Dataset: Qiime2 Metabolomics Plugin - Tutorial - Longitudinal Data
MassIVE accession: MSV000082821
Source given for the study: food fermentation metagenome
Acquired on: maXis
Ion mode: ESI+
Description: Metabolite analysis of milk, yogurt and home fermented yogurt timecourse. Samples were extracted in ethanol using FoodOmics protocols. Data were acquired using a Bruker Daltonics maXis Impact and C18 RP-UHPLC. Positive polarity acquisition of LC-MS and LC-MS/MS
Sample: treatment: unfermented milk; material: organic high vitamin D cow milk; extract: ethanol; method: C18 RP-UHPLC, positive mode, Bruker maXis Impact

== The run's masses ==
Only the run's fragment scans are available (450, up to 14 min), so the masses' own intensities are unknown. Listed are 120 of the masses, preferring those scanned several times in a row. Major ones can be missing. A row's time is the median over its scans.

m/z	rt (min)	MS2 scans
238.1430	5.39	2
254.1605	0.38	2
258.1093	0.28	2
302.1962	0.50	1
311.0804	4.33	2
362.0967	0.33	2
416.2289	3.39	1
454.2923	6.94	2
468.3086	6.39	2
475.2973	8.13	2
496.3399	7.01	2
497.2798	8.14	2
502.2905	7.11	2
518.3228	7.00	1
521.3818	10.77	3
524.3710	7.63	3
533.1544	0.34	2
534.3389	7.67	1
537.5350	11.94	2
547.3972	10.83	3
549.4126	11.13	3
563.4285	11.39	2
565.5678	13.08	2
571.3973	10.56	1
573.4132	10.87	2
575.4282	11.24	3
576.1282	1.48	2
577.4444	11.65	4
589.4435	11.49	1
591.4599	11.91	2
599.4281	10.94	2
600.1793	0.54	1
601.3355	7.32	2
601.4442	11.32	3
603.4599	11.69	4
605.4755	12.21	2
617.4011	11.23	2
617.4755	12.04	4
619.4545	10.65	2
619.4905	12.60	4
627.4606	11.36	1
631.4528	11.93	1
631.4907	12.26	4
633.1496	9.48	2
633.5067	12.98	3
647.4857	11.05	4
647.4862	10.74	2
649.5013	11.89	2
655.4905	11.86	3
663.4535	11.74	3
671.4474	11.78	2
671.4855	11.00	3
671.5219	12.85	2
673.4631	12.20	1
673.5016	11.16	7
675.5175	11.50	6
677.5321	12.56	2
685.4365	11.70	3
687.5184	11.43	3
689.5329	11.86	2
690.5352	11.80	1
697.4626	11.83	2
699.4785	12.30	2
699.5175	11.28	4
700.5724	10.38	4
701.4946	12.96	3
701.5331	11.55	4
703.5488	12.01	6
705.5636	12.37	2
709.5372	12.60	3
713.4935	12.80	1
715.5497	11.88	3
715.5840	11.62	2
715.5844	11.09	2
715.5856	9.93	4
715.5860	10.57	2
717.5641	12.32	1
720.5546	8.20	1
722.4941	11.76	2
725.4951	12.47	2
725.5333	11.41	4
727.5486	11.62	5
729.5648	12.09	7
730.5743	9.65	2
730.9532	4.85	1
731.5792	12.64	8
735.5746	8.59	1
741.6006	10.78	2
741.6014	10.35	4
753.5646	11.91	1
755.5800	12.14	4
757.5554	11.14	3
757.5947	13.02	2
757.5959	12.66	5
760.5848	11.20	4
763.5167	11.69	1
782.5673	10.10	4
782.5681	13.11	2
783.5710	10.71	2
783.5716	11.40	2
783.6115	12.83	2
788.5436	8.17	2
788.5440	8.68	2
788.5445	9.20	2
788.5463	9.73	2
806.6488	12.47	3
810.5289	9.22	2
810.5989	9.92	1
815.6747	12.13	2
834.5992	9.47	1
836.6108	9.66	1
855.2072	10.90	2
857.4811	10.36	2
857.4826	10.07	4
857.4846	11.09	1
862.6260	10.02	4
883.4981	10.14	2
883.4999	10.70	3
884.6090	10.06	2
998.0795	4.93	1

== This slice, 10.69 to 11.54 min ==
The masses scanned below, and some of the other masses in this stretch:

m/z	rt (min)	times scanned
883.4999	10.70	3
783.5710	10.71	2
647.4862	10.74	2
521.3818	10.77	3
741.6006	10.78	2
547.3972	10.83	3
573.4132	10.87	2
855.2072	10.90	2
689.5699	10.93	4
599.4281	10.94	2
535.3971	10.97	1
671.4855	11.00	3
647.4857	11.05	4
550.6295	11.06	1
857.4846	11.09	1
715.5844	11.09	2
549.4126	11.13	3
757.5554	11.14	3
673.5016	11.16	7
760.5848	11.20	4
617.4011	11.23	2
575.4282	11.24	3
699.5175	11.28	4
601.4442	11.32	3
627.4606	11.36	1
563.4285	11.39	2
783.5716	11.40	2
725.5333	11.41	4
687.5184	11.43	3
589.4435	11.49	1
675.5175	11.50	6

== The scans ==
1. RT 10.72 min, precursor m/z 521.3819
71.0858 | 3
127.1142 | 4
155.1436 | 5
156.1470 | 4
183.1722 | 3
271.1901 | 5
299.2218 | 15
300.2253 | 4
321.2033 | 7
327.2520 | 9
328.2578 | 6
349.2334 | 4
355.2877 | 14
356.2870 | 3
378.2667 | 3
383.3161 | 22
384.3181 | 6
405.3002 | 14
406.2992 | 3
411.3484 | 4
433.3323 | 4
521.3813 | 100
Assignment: Ion C29H54NaO6+, likely [M+Na]+ of C29H54O6; structure open. (p = 0.92) Class: Glycerolipids. A better scan would help confirm this.

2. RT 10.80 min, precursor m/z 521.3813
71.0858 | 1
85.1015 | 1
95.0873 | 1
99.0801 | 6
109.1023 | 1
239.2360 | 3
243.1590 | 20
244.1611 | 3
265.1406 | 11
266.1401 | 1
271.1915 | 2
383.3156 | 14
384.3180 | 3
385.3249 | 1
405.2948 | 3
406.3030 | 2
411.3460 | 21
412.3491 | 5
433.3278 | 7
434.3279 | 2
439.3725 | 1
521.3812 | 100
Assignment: Ion formula probably C29H54NaO6+.

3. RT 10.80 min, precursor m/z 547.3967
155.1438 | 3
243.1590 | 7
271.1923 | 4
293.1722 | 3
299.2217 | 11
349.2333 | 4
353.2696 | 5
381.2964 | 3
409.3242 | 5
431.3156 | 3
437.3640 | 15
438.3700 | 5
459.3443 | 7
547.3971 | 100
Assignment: Ion formula probably C31H56NaO6+.

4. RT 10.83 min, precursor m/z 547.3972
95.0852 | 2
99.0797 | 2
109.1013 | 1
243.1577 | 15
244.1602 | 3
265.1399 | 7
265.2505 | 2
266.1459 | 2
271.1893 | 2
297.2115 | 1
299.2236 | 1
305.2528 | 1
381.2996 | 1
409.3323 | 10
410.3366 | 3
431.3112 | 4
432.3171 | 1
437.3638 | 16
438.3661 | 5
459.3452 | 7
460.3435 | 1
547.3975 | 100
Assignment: Assigned ions: 437.3638 C27H49O4+, 243.1577 C13H23O4+. Ion formula probably C31H56NaO6+.

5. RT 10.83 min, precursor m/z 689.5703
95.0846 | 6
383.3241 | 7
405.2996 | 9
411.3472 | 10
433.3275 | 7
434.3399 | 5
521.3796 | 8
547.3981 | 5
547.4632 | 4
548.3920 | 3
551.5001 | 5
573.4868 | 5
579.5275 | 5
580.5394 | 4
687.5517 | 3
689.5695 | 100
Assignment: Fragment formulas: 521.3796 C29H54NaO6+, 411.3472 C25H47O4+. Ion formula probably C41H78NaO6+. (p = 0.52)

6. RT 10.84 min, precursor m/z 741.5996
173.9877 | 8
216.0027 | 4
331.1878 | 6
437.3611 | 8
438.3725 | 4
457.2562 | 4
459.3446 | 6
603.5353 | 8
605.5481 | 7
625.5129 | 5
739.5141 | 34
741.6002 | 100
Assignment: Ion formula probably C45H82NaO6+.

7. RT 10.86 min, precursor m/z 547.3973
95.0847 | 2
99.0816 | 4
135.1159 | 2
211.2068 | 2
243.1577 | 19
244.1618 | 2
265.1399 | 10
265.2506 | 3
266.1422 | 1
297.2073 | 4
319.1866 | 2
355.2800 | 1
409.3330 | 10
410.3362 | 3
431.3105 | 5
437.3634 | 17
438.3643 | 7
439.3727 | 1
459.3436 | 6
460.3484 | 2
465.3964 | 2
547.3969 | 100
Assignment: Assigned ions: 437.3634 C27H49O4+, 243.1577 C13H23O4+. Ion formula probably C31H56NaO6+.

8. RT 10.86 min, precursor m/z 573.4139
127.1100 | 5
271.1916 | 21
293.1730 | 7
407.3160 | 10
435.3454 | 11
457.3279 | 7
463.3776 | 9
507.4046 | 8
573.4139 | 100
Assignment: Ion formula C33H58NaO6+; adduct and structure open. (p = 0.96) Class: Glycerolipids. A better scan would help confirm this.

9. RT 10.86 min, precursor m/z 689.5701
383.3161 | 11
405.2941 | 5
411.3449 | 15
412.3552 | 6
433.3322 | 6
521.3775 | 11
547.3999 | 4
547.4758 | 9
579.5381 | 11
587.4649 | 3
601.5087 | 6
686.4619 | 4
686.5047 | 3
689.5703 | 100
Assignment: Peaks explained: 587.4649 C35H64NaO5+, 521.3775 C29H54NaO6+, 405.2941 C23H42NaO4+, 383.3161 C23H43O4+. Ion C41H78NaO6+, likely [M+Na]+ of C41H78O6; structure open. (p = 0.90)

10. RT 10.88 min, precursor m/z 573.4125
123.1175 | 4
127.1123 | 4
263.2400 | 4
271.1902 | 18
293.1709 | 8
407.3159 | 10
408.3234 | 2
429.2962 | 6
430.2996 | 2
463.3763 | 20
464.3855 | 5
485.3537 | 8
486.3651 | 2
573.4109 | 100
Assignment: Fragments: 429.2962 C25H42NaO4+, 407.3159 C25H43O4+, 293.1709 C15H26NaO4+, 271.1902 C15H27O4+, 127.1123 C8H15O+, 123.1175 C9H15+. Ion formula probably C33H58NaO6+.

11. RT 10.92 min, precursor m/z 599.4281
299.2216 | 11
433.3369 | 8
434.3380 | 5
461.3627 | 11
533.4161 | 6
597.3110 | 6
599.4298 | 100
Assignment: Ion formula probably C35H60NaO6+.

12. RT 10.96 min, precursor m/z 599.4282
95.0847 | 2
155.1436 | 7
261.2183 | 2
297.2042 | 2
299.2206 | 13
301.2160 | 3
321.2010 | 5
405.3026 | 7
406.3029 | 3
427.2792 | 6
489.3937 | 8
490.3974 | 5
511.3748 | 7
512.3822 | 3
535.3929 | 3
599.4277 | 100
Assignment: Assigned ions: 535.3929 C30H56NaO6+, 489.3937 C31H53O4+, 427.2792 C25H40NaO4+, 321.2010 C17H30NaO4+, 299.2206 C17H31O4+, 155.1436 C10H19O+. Ion formula probably C35H60NaO6+.

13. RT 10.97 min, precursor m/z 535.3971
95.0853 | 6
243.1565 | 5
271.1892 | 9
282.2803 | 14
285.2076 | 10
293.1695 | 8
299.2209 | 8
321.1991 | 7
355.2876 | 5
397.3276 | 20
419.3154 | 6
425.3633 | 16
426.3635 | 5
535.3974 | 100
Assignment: Ion formula probably C30H56NaO6+. (p = 0.52)

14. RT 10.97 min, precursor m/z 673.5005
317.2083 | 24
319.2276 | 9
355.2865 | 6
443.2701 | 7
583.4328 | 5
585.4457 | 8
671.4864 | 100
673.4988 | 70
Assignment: Ion formula probably C39H70NaO7+. A better scan would help confirm this.

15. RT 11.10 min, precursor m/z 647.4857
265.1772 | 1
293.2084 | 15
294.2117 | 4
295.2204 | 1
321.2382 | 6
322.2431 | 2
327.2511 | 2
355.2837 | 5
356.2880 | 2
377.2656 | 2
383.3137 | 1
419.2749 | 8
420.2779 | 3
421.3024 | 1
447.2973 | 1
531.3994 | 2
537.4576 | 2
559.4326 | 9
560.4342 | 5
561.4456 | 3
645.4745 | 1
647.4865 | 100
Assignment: Assigned product ions: 419.2749 C23H40NaO5+, 321.2382 C18H34NaO3+. Ion formula probably C37H68NaO7+.

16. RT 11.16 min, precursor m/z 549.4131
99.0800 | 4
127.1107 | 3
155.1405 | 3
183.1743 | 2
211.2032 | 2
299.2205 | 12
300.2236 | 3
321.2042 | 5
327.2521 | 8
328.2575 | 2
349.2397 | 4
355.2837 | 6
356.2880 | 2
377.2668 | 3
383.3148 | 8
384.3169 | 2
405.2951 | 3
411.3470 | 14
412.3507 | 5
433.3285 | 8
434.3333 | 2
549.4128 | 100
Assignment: Assigned ions: 411.3470 C25H47O4+, 327.2521 C19H35O4+, 299.2205 C17H31O4+. Ion formula probably C31H58NaO6+.

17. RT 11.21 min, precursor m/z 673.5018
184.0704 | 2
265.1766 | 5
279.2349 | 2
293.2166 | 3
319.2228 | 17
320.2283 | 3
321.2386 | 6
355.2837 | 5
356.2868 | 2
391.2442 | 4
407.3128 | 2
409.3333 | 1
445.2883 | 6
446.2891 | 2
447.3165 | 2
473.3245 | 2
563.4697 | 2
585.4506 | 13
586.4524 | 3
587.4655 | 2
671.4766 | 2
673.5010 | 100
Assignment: Ion formula probably C39H70NaO7+.

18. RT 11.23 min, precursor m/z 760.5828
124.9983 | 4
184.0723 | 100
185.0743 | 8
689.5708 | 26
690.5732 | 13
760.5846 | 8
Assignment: phosphatidylcholine; PC 34:1; C42H82NO8P; [M+H]+.

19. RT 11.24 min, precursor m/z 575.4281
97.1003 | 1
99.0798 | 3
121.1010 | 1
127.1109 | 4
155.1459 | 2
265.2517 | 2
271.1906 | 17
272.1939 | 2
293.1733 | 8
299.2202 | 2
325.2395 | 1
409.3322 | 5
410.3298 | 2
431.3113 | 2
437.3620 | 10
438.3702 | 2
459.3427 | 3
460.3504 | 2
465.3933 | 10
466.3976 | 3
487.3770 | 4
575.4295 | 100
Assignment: Assigned product ions: 465.3933 C29H53O4+, 437.3620 C27H49O4+, 271.1906 C15H27O4+. Ion C33H60NaO6+, likely [M+Na]+ of C33H60O6; structure open. (p = 0.97) Class: Glycerolipids.

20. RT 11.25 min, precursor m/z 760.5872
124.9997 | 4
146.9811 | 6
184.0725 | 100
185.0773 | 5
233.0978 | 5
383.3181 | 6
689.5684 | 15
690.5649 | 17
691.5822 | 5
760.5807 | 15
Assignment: Fragment formulas: 184.0725 C5H15NO4P+, 124.9997 C2H6O4P+. Ion C42H83NO8P+, likely [M+H]+ of C42H82NO8P; structure open. (p = 1.00) Class: Glycerophospholipids.

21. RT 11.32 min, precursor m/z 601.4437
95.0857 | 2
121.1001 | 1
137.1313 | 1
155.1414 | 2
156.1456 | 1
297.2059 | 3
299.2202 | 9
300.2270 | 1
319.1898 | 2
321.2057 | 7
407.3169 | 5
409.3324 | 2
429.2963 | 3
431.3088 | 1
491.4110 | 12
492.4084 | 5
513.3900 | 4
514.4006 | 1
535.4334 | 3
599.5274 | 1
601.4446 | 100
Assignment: Ion formula probably C35H62NaO6+.

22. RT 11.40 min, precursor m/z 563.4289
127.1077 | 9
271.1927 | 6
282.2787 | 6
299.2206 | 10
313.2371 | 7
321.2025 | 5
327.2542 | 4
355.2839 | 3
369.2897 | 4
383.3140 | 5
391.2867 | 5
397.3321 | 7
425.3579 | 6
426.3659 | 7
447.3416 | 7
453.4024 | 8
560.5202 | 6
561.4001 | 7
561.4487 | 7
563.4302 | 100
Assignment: Fragments: 453.4024 C30H54NaO+, 313.2371 C18H33O4+, 299.2206 C17H31O4+. Ion formula probably C32H60NaO6+.

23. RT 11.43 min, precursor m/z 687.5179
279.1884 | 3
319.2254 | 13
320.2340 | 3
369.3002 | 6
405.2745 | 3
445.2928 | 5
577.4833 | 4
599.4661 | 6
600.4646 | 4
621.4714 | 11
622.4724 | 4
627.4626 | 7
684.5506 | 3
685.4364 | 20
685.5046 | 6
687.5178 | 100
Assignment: Fragments: 577.4833 C36H65O5+, 445.2928 C25H42NaO5+, 369.3002 C22H41O4+. Ion formula probably C40H72NaO7+. (p = 0.71)

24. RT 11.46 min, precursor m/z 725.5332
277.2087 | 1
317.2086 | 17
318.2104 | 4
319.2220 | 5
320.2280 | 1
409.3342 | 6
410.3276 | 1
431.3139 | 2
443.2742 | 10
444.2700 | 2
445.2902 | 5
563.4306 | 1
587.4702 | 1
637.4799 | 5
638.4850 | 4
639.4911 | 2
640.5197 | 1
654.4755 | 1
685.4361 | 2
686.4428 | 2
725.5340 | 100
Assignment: Ion C43H74NaO7+, likely [M+Na]+ of C43H74O7; structure open. (p = 0.72) Class: Glycerolipids.

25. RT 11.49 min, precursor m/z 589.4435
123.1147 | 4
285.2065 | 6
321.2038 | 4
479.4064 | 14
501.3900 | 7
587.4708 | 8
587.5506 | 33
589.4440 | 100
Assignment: Ion formula probably C34H62NaO6+.

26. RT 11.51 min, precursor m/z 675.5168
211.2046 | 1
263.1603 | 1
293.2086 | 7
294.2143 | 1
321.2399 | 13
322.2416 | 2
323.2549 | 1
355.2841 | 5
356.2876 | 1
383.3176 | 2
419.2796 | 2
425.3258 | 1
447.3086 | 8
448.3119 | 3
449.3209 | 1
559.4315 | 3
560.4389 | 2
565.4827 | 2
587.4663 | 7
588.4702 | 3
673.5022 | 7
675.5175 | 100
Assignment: Assigned ions: 565.4827 C35H65O5+, 559.4315 C33H60NaO5+, 447.3086 C25H44NaO5+, 355.2841 C21H39O4+. Ion formula probably C39H72NaO7+.

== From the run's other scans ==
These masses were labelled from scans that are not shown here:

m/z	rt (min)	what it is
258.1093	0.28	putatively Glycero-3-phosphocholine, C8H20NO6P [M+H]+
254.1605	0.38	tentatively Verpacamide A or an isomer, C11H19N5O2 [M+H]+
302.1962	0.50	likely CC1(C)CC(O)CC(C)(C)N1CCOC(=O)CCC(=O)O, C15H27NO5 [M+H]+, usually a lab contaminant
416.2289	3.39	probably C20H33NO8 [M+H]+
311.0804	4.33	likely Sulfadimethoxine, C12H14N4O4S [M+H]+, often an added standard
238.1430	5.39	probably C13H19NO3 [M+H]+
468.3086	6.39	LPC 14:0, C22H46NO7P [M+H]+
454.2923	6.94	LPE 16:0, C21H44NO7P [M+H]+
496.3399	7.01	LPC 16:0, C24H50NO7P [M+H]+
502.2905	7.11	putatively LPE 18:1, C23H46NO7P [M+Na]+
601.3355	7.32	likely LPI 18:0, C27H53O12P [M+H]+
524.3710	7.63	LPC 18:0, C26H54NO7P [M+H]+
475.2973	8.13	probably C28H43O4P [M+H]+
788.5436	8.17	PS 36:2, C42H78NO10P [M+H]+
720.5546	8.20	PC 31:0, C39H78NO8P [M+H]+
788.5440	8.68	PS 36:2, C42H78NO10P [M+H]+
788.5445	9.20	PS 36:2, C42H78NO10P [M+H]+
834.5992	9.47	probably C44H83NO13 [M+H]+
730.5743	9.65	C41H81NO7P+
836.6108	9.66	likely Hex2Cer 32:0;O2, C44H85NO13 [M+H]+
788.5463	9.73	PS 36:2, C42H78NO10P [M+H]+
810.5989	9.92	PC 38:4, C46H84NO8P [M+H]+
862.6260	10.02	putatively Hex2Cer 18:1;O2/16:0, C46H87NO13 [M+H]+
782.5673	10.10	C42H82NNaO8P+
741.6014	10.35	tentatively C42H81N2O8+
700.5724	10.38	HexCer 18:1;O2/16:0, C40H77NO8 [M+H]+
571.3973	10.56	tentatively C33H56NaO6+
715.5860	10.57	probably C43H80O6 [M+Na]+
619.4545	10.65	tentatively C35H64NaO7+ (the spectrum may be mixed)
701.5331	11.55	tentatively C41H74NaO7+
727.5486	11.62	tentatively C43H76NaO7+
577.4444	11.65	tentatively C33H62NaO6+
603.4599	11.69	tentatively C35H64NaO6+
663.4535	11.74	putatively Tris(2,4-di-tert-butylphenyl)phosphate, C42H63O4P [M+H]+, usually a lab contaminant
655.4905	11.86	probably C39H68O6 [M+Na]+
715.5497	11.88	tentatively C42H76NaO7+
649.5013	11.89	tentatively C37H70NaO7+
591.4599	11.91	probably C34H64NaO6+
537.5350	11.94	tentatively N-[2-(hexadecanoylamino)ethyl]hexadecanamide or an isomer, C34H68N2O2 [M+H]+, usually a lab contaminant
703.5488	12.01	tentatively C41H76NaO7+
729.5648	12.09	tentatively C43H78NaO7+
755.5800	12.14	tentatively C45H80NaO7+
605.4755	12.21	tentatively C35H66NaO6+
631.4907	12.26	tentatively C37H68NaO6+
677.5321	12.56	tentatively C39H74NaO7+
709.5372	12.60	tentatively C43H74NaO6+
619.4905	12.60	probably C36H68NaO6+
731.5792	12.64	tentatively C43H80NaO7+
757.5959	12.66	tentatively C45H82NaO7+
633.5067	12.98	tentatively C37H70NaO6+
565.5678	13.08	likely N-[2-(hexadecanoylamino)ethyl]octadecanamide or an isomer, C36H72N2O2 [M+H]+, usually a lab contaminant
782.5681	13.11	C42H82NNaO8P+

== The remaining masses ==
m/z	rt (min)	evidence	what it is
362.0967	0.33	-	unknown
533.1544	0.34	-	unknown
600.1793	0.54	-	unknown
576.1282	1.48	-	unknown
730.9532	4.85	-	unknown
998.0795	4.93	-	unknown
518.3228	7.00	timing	probably [M+Na]+ of the molecule that gives 496.3399 (LPC 16:0)
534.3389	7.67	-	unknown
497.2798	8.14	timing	probably [M+Na]+ of the molecule that gives 475.2973 (C28H43O4P)
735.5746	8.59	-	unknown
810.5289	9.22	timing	probably [M+Na]+ of the molecule that gives 788.5445 (PS 36:2)
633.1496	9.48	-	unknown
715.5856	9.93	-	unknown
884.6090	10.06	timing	probably [M+Na]+ of the molecule that gives 862.6260 (putatively Hex2Cer 18:1;O2/16:0)
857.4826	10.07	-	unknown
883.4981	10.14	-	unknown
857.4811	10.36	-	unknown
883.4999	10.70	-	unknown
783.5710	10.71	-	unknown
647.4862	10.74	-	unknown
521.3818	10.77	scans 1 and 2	probably C29H54O6 [M+Na]+
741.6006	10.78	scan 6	tentatively C45H82NaO6+
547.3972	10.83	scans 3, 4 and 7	tentatively C31H56NaO6+
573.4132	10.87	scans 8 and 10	probably C33H58NaO6+
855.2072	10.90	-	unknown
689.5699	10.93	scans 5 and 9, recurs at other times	probably C41H78O6 [M+Na]+ (perhaps background, or a peak's tail)
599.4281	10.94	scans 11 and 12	tentatively C35H60NaO6+
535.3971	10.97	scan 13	tentatively C30H56NaO6+
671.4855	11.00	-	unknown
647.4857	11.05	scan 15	tentatively C37H68NaO7+
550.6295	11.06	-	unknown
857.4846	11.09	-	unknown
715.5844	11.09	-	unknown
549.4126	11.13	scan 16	tentatively C31H58NaO6+
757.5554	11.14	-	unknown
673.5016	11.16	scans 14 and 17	tentatively C39H70NaO7+
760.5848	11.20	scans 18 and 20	PC 34:1, C42H82NO8P [M+H]+
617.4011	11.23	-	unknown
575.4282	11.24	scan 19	probably C33H60O6 [M+Na]+
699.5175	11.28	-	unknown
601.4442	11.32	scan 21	tentatively C35H62NaO6+
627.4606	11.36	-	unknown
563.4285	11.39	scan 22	tentatively C32H60NaO6+
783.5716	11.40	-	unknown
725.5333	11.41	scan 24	probably C43H74O7 [M+Na]+
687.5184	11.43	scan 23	tentatively C40H72NaO7+
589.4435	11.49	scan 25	tentatively C34H62NaO6+
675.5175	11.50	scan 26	tentatively C39H72NaO7+
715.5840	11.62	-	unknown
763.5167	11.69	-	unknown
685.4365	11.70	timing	probably [M+Na]+ of the molecule that gives 663.4535 (putatively Tris(2,4-di-tert-butylphenyl)phosphate), usually a lab contaminant
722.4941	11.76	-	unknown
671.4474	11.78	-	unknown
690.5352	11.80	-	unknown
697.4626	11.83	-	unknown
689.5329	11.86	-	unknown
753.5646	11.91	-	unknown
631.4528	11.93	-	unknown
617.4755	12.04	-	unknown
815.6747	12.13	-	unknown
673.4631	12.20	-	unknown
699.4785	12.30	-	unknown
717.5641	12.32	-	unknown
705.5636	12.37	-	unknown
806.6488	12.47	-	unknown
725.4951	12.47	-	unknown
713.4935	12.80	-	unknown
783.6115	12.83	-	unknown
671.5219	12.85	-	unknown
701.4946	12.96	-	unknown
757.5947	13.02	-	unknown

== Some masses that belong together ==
- At 7.01 min, 2 masses probably come from one molecule, LPC 16:0 (C24H50NO7P): 496.3399 [M+H]+ and 518.3228 [M+Na]+.
- At 8.13 min, 2 masses probably come from one molecule, C28H43O4P: 475.2973 [M+H]+ and 497.2798 [M+Na]+.
- At 9.20 min, 2 masses probably come from one molecule, PS 36:2 (C42H78NO10P): 788.5445 [M+H]+ and 810.5289 [M+Na]+.
- At 10.02 min, 2 masses probably come from one molecule, putatively Hex2Cer 18:1;O2/16:0 (C46H87NO13): 862.6260 [M+H]+ and 884.6090 [M+Na]+.
- At 11.74 min, 2 masses probably come from one molecule, putatively Tris(2,4-di-tert-butylphenyl)phosphate (C42H63O4P), usually a lab contaminant: 663.4535 [M+H]+ and 685.4365 [M+Na]+.